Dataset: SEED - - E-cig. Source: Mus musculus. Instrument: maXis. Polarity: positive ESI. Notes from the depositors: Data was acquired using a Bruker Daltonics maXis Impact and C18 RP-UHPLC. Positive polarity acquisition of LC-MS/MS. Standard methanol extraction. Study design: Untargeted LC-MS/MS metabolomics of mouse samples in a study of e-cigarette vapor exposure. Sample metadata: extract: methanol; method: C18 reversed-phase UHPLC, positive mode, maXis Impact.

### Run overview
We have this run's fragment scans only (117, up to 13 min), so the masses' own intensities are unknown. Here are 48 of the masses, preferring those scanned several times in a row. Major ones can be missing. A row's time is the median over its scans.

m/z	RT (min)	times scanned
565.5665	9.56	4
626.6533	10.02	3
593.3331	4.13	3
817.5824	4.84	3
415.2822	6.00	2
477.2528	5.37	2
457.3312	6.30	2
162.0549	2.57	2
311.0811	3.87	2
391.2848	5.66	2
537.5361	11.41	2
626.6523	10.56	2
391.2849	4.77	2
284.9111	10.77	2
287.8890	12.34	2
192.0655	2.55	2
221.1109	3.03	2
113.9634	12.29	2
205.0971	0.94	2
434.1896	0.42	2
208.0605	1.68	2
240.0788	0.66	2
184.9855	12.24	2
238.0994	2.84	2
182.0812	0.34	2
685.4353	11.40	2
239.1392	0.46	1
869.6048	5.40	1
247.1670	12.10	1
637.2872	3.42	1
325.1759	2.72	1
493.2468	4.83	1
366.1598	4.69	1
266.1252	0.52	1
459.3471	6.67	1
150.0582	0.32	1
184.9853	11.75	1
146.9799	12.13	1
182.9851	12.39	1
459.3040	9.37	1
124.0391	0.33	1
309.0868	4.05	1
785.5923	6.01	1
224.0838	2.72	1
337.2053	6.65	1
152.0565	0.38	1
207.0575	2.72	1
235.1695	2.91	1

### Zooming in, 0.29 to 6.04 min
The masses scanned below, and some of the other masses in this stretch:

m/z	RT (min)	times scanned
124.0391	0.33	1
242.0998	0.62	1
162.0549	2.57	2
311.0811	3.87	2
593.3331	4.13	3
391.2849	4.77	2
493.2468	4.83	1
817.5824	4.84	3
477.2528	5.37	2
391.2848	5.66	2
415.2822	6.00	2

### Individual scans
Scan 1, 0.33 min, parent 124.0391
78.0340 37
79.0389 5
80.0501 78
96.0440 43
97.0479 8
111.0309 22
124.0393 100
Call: Likely nicotinic acid, O=C(O)c1cccnc1 (C6H5NO2, [M+H]+).
Ranked candidates for C6H5NO2 [M+H]+: nicotinic acid, O=C(O)c1cccnc1 (0.87); other (0.13)
Peaks: 124.0393 precursor; 111.0309 C5H5NO2+•; 96.0440 C5H6NO+ loss of CO; 80.0501 C5H6N+ loss of CO2; 78.0340 C5H4N+ loss of CH2O2

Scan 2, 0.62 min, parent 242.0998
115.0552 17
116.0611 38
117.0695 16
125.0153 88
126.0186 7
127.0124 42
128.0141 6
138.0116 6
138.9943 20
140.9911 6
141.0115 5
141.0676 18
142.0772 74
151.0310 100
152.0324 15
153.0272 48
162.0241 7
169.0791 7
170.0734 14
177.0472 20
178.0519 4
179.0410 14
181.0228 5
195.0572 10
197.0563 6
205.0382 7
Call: Composition C9H17NNaO5+; not identified further. Another ion of the same compound would help confirm this. Much of the strong signal is not assigned to this ion.

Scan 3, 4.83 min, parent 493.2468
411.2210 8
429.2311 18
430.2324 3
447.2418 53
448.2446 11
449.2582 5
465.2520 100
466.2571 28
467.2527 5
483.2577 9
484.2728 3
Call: Neutral losses: CO to 465.2520, CH2O2 to 447.2418, CH2O2 + H2O to 429.2311. No formula scored well. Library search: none.

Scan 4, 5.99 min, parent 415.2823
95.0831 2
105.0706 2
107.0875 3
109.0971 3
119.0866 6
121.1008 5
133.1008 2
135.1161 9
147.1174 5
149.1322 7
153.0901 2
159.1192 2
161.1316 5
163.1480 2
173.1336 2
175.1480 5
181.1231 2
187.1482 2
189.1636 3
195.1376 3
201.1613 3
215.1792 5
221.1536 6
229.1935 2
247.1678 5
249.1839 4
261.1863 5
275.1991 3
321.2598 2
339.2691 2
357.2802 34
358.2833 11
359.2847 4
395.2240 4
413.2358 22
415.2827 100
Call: Composition C24H40NaO4+; not identified further.

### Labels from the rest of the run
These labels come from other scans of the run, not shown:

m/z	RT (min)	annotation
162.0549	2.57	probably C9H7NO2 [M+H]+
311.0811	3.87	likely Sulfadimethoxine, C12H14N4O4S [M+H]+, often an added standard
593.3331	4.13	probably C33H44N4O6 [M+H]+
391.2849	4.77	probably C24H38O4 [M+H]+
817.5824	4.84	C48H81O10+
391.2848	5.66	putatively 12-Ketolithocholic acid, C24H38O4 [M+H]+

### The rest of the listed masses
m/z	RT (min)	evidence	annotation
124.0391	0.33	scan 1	likely nicotinic acid, C6H5NO2 [M+H]+
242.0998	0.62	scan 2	probably C9H17NNaO5+ (the spectrum may be mixed)
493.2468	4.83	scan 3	unknown
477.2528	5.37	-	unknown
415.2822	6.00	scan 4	probably C24H40NaO4+